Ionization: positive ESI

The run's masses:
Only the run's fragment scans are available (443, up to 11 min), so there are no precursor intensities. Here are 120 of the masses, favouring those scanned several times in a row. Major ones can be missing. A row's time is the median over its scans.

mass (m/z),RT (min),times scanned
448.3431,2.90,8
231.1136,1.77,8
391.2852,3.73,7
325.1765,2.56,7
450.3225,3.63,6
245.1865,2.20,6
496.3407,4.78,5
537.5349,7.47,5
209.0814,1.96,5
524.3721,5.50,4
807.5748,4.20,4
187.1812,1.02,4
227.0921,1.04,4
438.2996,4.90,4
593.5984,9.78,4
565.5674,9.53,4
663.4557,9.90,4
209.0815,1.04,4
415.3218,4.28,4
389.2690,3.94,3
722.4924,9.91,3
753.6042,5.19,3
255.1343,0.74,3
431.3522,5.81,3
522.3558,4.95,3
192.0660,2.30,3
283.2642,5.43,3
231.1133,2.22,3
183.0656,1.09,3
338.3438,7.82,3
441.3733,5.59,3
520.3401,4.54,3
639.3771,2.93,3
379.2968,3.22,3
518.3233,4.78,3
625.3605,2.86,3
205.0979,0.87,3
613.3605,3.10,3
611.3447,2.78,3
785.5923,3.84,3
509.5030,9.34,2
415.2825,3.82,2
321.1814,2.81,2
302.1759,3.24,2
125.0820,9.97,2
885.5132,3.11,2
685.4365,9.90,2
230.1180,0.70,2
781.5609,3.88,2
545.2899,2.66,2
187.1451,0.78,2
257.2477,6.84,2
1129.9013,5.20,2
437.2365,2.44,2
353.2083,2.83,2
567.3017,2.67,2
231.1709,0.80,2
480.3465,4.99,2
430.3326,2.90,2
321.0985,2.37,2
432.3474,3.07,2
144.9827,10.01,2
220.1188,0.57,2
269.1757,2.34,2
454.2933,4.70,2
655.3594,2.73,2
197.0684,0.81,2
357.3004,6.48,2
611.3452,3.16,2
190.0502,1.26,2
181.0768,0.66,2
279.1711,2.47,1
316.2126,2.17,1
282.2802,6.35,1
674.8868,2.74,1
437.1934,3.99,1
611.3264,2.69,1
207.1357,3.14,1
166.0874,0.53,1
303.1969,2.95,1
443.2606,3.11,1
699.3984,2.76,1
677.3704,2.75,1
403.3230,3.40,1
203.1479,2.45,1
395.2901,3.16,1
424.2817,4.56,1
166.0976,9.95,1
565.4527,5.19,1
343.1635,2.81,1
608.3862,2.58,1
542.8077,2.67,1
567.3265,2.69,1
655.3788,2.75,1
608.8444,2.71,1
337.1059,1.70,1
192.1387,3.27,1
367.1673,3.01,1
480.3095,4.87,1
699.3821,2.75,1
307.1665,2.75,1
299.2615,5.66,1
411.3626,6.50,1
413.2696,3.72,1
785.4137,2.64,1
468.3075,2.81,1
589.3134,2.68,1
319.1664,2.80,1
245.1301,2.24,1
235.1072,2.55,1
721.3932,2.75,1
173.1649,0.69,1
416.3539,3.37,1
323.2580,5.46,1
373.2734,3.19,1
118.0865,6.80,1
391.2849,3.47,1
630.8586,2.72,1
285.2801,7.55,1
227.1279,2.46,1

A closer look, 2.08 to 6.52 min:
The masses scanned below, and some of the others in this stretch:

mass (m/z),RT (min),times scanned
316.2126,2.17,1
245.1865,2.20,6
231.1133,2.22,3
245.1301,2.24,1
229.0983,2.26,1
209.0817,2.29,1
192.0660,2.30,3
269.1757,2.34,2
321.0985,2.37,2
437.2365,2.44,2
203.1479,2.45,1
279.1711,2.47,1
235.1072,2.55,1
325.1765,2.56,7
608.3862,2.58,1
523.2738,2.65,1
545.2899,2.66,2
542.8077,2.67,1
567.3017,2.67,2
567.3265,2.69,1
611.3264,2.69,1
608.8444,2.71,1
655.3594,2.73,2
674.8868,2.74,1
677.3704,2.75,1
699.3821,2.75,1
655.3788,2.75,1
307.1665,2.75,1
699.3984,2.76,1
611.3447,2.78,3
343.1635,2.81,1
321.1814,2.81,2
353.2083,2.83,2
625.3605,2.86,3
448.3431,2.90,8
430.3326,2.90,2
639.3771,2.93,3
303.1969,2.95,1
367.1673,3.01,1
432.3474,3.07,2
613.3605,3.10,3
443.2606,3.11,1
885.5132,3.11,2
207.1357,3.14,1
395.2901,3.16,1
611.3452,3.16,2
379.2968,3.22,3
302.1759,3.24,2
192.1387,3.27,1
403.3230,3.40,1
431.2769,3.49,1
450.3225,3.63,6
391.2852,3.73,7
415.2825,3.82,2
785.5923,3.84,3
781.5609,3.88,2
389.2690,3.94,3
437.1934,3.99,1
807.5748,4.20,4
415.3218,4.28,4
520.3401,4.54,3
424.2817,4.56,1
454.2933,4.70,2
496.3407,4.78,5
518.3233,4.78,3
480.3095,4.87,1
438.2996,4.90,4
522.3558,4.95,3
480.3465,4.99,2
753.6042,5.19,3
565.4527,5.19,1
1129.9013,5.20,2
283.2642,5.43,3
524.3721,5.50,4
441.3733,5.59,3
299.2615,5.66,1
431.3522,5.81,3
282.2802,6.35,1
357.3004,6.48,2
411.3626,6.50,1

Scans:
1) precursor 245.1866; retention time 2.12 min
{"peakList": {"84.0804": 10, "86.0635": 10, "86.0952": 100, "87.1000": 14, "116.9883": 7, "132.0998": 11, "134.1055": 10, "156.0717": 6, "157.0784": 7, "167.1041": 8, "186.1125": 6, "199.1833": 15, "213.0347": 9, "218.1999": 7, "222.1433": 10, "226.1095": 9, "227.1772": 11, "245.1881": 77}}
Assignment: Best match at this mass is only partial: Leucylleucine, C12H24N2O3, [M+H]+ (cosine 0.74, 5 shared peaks). Formula candidates: C12H25N2O3+, score 0.70. Top candidate: [M+H]+ of C12H24N2O3. Assuming C12H25N2O3+: assigned ions: 186.1125 C9H16NO3+, 86.0952 C5H12N+, 84.0804 C5H10N+.

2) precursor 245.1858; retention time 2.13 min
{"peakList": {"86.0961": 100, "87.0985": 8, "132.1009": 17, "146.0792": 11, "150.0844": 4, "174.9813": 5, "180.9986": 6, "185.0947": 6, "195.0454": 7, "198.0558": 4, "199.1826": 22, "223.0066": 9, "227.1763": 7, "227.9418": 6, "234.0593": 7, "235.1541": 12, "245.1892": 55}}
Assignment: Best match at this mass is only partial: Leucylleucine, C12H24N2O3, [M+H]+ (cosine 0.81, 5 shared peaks). Formula candidates: C12H25N2O3+, score 0.81. Top candidate: [M+H]+ of C12H24N2O3. Assuming C12H25N2O3+: assigned product ions: 227.1763 C12H23N2O2+, 132.1009 C6H14NO2+, 86.0961 C5H12N+.

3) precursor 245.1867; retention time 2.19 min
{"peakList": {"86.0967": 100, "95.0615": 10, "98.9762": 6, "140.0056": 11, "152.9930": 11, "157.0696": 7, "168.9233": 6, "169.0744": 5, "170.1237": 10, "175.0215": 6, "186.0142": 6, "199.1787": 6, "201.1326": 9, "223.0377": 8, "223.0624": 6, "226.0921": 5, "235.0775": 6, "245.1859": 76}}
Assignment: C12H25N2O3+; most likely C12H24N2O3 as [M+H]+. No structure assigned. Class: Carboxylic acids and derivatives.
Peak assignments: m/z 245.1859 C12H25N2O3+ precursor | m/z 86.0967 C5H12N+
Structure candidates for C12H24N2O3 [M+H]+, most likely first: Leucylleucine, CC(C)CC(N)C(=O)NC(CC(C)C)C(=O)O, p=13% | H-Leu-Ile-OH, CCC(C)C(NC(=O)C(N)CC(C)C)C(=O)O, p=6% | something else, p=81%

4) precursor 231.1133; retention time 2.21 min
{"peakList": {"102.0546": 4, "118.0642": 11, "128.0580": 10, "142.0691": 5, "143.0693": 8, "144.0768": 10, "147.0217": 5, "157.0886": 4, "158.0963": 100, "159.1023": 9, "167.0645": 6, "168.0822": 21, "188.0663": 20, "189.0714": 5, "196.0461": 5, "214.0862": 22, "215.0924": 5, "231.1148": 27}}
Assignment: [M+H]+ of C13H14N2O2, probably Tetrahydroharman-3-carboxylic acid, CC1NC(C(=O)O)Cc2c1[nH]c1ccccc21. Class: Harmala alkaloids. This scan alone may not settle the call.
Peak assignments: m/z 231.1148 C13H15N2O2+ precursor | m/z 214.0862 C13H12NO2+ | m/z 158.0963 C11H12N+ | m/z 118.0642 C8H8N+ | m/z 102.0546 C4H8NO2+
Structure candidates for C13H14N2O2 [M+H]+, most likely first: Tetrahydroharman-3-carboxylic acid, CC1NC(C(=O)O)Cc2c1[nH]c1ccccc21, p=80% | something else, p=20%

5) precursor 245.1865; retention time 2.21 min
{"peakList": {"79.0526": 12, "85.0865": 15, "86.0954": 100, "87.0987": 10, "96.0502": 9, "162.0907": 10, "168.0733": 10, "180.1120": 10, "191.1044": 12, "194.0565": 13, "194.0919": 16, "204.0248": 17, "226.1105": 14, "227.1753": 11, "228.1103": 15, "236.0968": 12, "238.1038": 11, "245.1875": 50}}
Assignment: C12H25N2O3+; most likely C12H24N2O3 as [M+H]+. No structure assigned.

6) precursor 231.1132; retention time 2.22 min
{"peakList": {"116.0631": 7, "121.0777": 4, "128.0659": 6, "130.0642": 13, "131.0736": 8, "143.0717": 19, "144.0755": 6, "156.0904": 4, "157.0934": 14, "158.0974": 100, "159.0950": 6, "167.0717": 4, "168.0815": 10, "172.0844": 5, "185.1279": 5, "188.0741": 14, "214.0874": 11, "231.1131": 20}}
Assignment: Ion formula C13H15N2O2+; adduct and structure open. This scan alone may not settle the call.

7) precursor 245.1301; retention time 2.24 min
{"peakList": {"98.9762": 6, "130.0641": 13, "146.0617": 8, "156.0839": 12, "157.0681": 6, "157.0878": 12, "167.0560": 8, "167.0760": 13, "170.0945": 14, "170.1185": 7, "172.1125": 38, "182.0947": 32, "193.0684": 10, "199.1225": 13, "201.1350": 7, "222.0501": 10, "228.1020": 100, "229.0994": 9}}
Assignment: Best ion formula, uncertain: C14H17N2O2+.
Peak assignments: m/z 228.1020 C14H14NO2+ | m/z 199.1225 C13H15N2+ | m/z 172.1125 C12H14N+ | m/z 157.0878 C11H11N+• | m/z 130.0641 C9H8N+

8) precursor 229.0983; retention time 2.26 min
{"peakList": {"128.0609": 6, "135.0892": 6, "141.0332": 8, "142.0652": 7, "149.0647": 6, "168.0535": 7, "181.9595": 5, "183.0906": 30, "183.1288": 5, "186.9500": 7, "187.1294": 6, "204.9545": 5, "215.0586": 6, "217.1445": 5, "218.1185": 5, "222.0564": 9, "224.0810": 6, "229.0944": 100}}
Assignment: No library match. Formula candidates: C13H13N2O2+, score 0.43. By mass alone: 142.0652 C10H8N+.

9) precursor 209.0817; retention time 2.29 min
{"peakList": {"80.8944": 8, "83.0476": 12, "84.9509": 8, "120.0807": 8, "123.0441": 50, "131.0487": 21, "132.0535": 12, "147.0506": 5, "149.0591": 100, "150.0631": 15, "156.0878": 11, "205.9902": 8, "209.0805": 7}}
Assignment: Best ion formula, uncertain: C11H13O4+. This spectrum alone may not be enough to confirm it.
Peak assignments: m/z 209.0805 C11H13O4+ precursor | m/z 149.0591 C9H9O2+ | m/z 131.0487 C9H7O+ | m/z 123.0441 C7H7O2+
Structure candidates, most likely first: 5-(3,4-Dihydroxybenzyl)-4,5-dihydrofuran-2(3H)-one, O=C1CCC(Cc2ccc(O)c(O)c2)O1 as [M+H]+, p=18% | 4-Hydroxy-(3',4'-dihydroxyphenyl)-valeric acid, O=C(O)CCC(O)Cc1ccc(O)c(O)c1 as [M+H-H2O]+, p=6% | something else, p=76%

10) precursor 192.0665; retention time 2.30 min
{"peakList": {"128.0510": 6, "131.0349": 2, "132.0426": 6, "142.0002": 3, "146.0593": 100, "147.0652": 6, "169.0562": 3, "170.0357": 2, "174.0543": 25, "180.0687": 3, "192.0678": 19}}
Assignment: [M+H]+ of C10H9NO3; best candidate, uncertain: (2-oxo-2,3-dihydro-1H-indol-3-yl)acetic acid, O=C(O)CC1C(O)=Nc2ccccc21. This scan alone may not settle the call.
Peak assignments: m/z 174.0543 C10H8NO2+ | m/z 146.0593 C9H8NO+
Structure candidates for C10H9NO3 [M+H]+, most likely first: (2-oxo-2,3-dihydro-1H-indol-3-yl)acetic acid, O=C(O)CC1C(O)=Nc2ccccc21, p=57% | 5-hydroxyindole-3-acetic acid, O=C(O)Cc1c[nH]c2ccc(O)cc12, p=4% | something else, p=39%

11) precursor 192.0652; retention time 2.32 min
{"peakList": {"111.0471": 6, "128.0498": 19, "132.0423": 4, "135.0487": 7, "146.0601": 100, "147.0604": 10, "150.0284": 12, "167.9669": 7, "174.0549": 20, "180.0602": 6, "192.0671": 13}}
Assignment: [M+H]+ of C10H9NO3, probably (2-oxo-2,3-dihydro-1H-indol-3-yl)acetic acid, O=C(O)CC1C(O)=Nc2ccccc21. Class: Indoles and derivatives.
Peak assignments: m/z 192.0671 C10H10NO3+ precursor | m/z 174.0549 C10H8NO2+ | m/z 146.0601 C9H8NO+ | m/z 128.0498 C9H6N+
Structure candidates for C10H9NO3 [M+H]+, most likely first: (2-oxo-2,3-dihydro-1H-indol-3-yl)acetic acid, O=C(O)CC1C(O)=Nc2ccccc21, p=76% | 4-hydroxy-1,2-dihydroquinoline-2-carboxylic acid, O=C(O)C1C=C(O)c2ccccc2N1, p=3% | something else, p=21%

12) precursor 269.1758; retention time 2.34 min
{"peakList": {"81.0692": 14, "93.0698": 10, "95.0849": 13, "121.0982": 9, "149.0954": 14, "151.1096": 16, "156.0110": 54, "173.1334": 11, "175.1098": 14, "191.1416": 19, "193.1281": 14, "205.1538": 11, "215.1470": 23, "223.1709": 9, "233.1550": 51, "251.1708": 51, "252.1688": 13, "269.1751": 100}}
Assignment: Best ion formula, uncertain: C15H25O4+.

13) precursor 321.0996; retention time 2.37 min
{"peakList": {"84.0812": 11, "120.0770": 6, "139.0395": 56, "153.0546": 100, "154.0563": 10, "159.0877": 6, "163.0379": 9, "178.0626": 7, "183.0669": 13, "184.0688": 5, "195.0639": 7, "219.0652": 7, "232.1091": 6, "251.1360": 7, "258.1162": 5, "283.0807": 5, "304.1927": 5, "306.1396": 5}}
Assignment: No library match. Formula: undetermined. By mass alone: 139.0395 C7H7O3+, 84.0812 C5H10N+.

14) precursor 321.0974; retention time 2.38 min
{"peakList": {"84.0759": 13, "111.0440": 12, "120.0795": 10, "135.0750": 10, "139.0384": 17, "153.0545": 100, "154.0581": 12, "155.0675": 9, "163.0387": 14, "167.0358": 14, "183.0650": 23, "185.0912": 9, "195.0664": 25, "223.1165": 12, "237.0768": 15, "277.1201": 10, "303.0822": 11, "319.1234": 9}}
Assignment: C16H17O7+; most likely C16H16O7 as [M+H]+. No structure assigned.
Peak assignments: m/z 237.0768 C12H13O5+ | m/z 183.0650 C9H11O4+ | m/z 163.0387 C9H7O3+ | m/z 153.0545 C8H9O3+ | m/z 139.0384 C7H7O3+ | m/z 111.0440 C6H7O2+
Structure candidates for C16H16O7 [M+H]+, most likely first: COc1cc(C2Oc3cc(O)cc(O)c3CC2O)cc(O)c1O, p=10% | 4'-Methyl-epigallocatechin, COc1c(O)cc(C2Oc3cc(O)cc(O)c3CC2O)cc1O, p=10% | something else, p=80%

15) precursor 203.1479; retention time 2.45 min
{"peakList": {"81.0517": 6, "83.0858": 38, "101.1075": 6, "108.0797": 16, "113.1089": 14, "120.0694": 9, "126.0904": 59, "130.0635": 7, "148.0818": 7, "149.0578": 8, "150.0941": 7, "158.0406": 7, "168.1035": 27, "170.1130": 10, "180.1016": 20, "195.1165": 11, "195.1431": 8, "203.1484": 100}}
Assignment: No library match. Formula: undetermined. By mass alone: 83.0858 C6H11+.

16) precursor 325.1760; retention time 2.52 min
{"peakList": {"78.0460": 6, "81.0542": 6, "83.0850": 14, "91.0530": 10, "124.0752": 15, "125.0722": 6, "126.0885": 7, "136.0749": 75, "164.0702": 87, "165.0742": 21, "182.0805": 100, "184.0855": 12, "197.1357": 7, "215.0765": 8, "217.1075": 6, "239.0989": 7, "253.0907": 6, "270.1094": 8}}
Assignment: Best ion formula, uncertain: C16H25N2O5+. This scan alone may not settle the call.
Peak assignments: m/z 217.1075 C10H17O5+ | m/z 182.0805 C9H12NO3+ | m/z 164.0702 C9H10NO2+ | m/z 136.0749 C8H10NO+ | m/z 124.0752 C7H10NO+ | m/z 83.0850 C6H11+

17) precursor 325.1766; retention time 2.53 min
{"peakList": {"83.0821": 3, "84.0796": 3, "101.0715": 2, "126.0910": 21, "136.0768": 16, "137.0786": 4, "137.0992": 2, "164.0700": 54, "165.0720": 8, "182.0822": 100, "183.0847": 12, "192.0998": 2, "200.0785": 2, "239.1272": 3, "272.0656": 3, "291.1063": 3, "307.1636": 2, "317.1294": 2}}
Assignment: Best ion formula, uncertain: C16H25N2O5+. This scan alone may not settle the call.
Peak assignments: m/z 182.0822 C9H12NO3+ | m/z 164.0700 C9H10NO2+ | m/z 126.0910 C7H12NO+

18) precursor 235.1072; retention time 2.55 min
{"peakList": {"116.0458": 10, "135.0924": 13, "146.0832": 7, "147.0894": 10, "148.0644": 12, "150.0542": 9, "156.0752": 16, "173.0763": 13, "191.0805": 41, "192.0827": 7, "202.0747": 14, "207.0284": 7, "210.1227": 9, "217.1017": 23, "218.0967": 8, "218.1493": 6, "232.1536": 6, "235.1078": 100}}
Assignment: Best ion formula, uncertain: C12H15N2O3+.

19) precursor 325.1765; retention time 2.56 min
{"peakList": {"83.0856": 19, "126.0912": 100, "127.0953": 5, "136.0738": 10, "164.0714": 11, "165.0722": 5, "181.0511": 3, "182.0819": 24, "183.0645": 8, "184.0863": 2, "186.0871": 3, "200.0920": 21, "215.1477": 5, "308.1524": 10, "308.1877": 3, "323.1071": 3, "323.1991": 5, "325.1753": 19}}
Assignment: Best ion formula, uncertain: C16H25N2O5+.
Peak assignments: m/z 325.1753 C16H25N2O5+ precursor | m/z 200.0920 C9H14NO4+ | m/z 183.0645 C9H11O4+ | m/z 182.0819 C9H12NO3+ | m/z 164.0714 C9H10NO2+ | m/z 126.0912 C7H12NO+ | m/z 83.0856 C6H11+

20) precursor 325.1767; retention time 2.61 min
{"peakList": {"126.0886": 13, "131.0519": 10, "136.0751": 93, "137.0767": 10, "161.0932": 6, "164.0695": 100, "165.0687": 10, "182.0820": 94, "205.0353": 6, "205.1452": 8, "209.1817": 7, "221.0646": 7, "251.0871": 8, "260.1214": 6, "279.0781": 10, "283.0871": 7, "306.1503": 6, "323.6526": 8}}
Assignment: Best ion formula, uncertain: C16H25N2O5+.
Peak assignments: m/z 182.0820 C9H12NO3+ | m/z 165.0687 C13H9+ | m/z 164.0695 C9H10NO2+ | m/z 136.0751 C8H10NO+

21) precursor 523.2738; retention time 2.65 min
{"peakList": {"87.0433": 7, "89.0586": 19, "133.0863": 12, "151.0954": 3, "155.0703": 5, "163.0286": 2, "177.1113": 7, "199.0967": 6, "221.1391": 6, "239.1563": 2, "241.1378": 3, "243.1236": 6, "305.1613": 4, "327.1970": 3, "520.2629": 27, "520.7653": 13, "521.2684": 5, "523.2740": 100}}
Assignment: Best ion formula, uncertain: C22H44NaO12+. This ion alone may not settle the call.
Peak assignments: m/z 243.1236 C12H19O5+ | m/z 221.1391 C10H21O5+ | m/z 199.0967 C10H15O4+ | m/z 177.1113 C8H17O4+ | m/z 155.0703 C8H11O3+ | m/z 151.0954 C6H15O4+ | m/z 133.0863 C6H13O3+ | m/z 89.0586 C4H9O2+ | m/z 87.0433 C4H7O2+

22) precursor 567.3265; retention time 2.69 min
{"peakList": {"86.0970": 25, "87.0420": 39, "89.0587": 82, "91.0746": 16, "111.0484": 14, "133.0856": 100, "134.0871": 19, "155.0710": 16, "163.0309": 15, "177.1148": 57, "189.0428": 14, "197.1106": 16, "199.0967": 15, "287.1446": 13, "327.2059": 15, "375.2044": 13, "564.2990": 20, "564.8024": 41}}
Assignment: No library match. Formula: undetermined. By mass alone: 155.0710 C8H11O3+, 91.0746 C4H11O2+, 89.0587 C4H9O2+, 86.0970 C5H12N+. Possible markers: 89.0587 (polyethylene glycol unit), 86.0970 (leucine or isoleucine immonium).

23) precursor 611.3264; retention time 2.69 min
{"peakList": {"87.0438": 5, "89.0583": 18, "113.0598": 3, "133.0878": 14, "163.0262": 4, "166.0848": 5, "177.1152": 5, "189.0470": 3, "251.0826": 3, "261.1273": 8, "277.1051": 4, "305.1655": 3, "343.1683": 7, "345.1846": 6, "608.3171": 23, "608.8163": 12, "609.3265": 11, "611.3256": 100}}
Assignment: Best ion formula, uncertain: C26H52NaO14+. This ion alone may not settle the call.

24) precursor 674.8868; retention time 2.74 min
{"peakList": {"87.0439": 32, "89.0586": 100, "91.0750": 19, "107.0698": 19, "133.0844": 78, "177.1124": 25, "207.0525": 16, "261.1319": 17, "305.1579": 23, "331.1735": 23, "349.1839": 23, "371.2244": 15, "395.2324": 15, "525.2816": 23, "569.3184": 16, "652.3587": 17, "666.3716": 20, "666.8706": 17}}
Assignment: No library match. Formula: undetermined. By mass alone: 107.0698 C4H11O3+, 91.0750 C4H11O2+, 89.0586 C4H9O2+, 87.0439 C4H7O2+. Possible markers: 89.0586 (polyethylene glycol unit).

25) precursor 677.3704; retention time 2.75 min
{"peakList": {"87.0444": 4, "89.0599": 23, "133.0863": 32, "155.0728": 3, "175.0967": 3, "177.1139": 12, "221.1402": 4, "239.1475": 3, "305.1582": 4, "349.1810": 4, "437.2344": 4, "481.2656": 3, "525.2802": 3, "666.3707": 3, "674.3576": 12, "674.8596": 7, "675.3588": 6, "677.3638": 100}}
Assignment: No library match. Formula: undetermined. By mass alone: 133.0863 C6H13O3+, 89.0599 C4H9O2+, 87.0444 C4H7O2+. Possible markers: 133.0863 (polyethylene glycol unit), 89.0599 (polyethylene glycol unit).

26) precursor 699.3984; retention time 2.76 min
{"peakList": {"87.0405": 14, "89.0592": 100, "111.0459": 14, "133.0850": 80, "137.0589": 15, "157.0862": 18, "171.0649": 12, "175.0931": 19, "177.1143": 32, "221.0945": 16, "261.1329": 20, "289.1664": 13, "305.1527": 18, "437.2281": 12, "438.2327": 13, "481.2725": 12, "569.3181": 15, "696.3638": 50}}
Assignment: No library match. Formula: undetermined. By mass alone: 157.0862 C8H13O3+, 89.0592 C4H9O2+. Possible markers: 89.0592 (polyethylene glycol unit).

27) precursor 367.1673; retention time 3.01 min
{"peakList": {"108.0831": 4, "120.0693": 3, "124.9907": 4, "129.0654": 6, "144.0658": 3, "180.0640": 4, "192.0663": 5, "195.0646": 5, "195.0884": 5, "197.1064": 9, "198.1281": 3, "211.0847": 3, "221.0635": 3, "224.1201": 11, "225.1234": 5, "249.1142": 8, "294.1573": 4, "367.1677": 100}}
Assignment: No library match. Formula: undetermined. By mass alone: 144.0658 C6H10NO3+, 129.0654 C5H9N2O2+.

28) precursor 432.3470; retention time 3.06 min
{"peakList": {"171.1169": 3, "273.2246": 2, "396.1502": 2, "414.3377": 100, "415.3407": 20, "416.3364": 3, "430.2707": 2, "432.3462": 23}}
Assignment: Ion formula C27H46NO3+; adduct and structure open. This scan alone may not settle the call.
Peak assignments: m/z 432.3462 C27H46NO3+ precursor | m/z 414.3377 C27H44NO2+

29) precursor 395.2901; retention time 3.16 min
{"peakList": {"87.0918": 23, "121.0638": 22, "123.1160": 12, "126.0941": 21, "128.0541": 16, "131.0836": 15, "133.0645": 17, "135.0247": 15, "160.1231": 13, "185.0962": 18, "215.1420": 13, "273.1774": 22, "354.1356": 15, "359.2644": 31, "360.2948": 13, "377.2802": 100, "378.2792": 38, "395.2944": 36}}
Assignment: Best ion formula, uncertain: C22H39N2O4+. This scan alone may not settle the call.

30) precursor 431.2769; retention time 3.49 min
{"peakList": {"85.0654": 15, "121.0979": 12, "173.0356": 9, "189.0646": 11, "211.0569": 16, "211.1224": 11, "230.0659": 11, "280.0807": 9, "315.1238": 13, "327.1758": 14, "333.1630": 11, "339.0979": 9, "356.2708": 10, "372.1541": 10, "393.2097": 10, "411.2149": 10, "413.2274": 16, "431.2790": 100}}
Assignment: Best ion formula, uncertain: C24H40NaO5+.

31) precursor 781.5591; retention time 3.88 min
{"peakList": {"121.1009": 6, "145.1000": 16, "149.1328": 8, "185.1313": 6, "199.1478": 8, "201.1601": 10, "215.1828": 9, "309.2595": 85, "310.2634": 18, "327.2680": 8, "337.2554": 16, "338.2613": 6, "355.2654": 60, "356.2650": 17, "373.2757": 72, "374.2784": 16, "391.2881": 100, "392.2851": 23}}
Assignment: Ion formula C48H77O8+; adduct and structure open.

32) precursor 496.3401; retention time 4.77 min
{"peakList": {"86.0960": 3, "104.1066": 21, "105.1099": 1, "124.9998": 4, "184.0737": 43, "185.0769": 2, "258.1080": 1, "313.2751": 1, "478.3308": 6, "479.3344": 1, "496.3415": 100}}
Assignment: LPC 16:0, C24H50NO7P, [M+H]+; lysophosphatidylcholine by its class-specific fragments. Branching and the place of the chain on the backbone are not determined.
Peak assignments: m/z 496.3415 C24H51NO7P+ precursor | m/z 478.3308 C24H49NO6P+ | m/z 184.0737 C5H15NO4P+ | m/z 124.9998 C2H6O4P+ | m/z 104.1066 C5H14NO+ | m/z 86.0960 C5H12N+

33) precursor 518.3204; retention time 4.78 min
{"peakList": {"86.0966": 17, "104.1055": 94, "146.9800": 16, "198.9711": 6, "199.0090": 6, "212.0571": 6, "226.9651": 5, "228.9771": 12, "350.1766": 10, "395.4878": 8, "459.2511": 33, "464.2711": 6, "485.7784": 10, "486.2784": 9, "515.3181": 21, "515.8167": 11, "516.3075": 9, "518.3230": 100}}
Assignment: Appears at about the same time as scan 32, and the two masses fit one molecule, C24H50NO7P, as [M+H]+ there and [M+Na]+ here. The ion is then C24H50NNaO7P+.

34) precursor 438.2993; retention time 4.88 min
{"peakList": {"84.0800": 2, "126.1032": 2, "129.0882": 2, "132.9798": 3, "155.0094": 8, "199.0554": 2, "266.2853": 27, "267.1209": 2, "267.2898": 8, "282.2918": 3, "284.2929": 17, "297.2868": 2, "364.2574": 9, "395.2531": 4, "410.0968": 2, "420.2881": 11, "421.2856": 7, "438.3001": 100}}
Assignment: Probably LPE O-16:1, C21H44NO6P, as [M+H]+.
Peak assignments: m/z 438.3001 C21H45NO6P+ precursor | m/z 420.2881 C21H43NO5P+ | m/z 395.2531 C19H40O6P+ | m/z 284.2929 C18H38NO+ | m/z 266.2853 C18H36N+ | m/z 155.0094 C3H8O5P+ | m/z 84.0800 C5H10N+

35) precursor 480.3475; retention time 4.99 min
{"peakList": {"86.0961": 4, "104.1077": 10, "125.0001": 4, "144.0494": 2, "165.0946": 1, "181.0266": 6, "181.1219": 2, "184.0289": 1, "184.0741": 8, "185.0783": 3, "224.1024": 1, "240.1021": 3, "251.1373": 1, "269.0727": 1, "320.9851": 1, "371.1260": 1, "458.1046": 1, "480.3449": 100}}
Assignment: Probably LPC O-16:1, C24H50NO6P, as [M+H]+.
Peak assignments: m/z 480.3449 C24H51NO6P+ precursor | m/z 184.0741 C5H15NO4P+ | m/z 184.0289 C8H9O3P+• | m/z 181.1219 C11H17O2+ | m/z 181.0266 C5H10O5P+ | m/z 125.0001 C2H6O4P+ | m/z 104.1077 C5H14NO+ | m/z 86.0961 C5H12N+

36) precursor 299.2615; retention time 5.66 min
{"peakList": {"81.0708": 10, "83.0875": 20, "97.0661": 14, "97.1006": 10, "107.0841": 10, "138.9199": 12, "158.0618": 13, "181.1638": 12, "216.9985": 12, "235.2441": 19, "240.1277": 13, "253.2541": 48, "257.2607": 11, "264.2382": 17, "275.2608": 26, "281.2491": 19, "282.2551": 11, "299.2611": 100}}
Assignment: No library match. Formula: undetermined. Losses from the precursor: CH2O2 + H2O to 235.2441. By mass alone: 97.1006 C7H13+, 81.0708 C6H9+.

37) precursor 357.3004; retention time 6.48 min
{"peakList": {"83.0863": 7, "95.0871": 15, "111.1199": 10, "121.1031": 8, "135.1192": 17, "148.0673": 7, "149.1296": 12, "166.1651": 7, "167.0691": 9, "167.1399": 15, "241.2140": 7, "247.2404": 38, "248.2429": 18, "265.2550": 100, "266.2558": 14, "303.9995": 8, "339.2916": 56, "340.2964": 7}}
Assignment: Ion formula C21H41O4+; adduct and structure open. This scan alone may not settle the call.

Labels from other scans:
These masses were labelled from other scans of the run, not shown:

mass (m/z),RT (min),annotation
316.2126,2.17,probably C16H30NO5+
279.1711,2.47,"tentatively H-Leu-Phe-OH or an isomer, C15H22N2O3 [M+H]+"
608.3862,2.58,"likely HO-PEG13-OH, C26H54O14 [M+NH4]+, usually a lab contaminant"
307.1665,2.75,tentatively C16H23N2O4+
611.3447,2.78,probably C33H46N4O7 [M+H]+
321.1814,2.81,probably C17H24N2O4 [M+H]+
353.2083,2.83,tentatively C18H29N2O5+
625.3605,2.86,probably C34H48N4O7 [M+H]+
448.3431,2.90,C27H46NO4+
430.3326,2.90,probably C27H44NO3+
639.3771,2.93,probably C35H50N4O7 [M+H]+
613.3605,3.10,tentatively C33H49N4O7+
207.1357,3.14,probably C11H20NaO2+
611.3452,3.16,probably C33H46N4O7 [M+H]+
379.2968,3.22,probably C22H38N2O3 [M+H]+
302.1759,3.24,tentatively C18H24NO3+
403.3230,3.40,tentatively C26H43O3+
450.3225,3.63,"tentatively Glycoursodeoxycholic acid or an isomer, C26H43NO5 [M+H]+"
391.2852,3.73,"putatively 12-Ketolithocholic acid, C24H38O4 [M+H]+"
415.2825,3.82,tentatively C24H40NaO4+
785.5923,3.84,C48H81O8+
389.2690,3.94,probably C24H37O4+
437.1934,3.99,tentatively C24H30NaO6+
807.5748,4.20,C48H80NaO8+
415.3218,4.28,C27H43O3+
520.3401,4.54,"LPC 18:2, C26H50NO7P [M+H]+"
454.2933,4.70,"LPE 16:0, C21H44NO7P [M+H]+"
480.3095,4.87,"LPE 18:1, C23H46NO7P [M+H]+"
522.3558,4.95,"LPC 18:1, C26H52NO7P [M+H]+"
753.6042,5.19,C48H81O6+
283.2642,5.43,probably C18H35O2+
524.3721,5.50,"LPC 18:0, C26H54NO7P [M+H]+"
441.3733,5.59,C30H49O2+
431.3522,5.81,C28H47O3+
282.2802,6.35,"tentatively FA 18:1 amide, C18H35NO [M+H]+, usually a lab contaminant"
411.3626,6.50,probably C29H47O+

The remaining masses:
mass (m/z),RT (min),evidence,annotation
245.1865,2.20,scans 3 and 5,probably C12H24N2O3 [M+H]+
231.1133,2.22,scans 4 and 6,"likely Tetrahydroharman-3-carboxylic acid, C13H14N2O2 [M+H]+"
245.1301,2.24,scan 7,tentatively C14H17N2O2+
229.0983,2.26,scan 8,unknown
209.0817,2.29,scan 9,tentatively C11H13O4+
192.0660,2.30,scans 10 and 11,"likely (2-oxo-2,3-dihydro-1H-indol-3-yl)acetic acid, C10H9NO3 [M+H]+"
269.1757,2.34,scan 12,tentatively C15H25O4+
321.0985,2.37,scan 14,probably C16H16O7 [M+H]+
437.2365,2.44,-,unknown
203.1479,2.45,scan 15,unknown
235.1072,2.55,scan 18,tentatively C12H15N2O3+
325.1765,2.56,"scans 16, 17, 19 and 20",tentatively C16H25N2O5+
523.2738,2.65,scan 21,"tentatively C22H44NaO12+, in a PEG-type series, so probably a contaminant"
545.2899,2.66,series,"likely a PEG-type polymer or detergent, in a series 44.026 Da apart in neutral mass"
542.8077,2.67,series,"likely a PEG-type polymer or detergent, in a series 44.026 Da apart in neutral mass"
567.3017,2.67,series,"likely a PEG-type polymer or detergent, in a series 44.026 Da apart in neutral mass"
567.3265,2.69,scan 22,unknown
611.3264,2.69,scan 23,"tentatively C26H52NaO14+, in a PEG-type series, so probably a contaminant"
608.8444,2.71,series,"likely a PEG-type polymer or detergent, in a series 44.026 Da apart in neutral mass"
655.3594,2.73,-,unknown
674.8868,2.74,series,"likely a PEG-type polymer or detergent, in a series 44.026 Da apart in neutral mass"
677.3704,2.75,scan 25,unknown
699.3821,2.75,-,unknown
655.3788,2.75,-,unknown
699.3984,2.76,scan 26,unknown
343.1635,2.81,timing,probably [M+Na]+ of the molecule that gives 321.1814 (C17H24N2O4)
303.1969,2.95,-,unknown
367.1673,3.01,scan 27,unknown
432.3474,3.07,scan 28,probably C27H46NO3+
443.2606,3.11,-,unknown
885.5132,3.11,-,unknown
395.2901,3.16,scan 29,tentatively C22H39N2O4+
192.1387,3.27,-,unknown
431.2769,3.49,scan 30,tentatively C24H40NaO5+
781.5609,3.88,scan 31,probably C48H77O8+
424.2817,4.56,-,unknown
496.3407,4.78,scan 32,"LPC 16:0, C24H50NO7P [M+H]+"
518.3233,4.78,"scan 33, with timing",probably [M+Na]+ of the molecule that gives 496.3407 (LPC 16:0)
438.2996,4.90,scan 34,"likely LPE O-16:1, C21H44NO6P [M+H]+"
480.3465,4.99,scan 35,"likely LPC O-16:1, C24H50NO6P [M+H]+"
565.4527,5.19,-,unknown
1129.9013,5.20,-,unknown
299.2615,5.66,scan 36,unknown
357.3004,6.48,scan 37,probably C21H41O4+

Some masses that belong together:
- At 2.81 min, 2 masses probably come from one molecule, C17H24N2O4: 321.1814 [M+H]+ and 343.1635 [M+Na]+.
- At 4.78 min, 2 masses probably come from one molecule, LPC 16:0 (C24H50NO7P): 496.3407 [M+H]+ and 518.3233 [M+Na]+.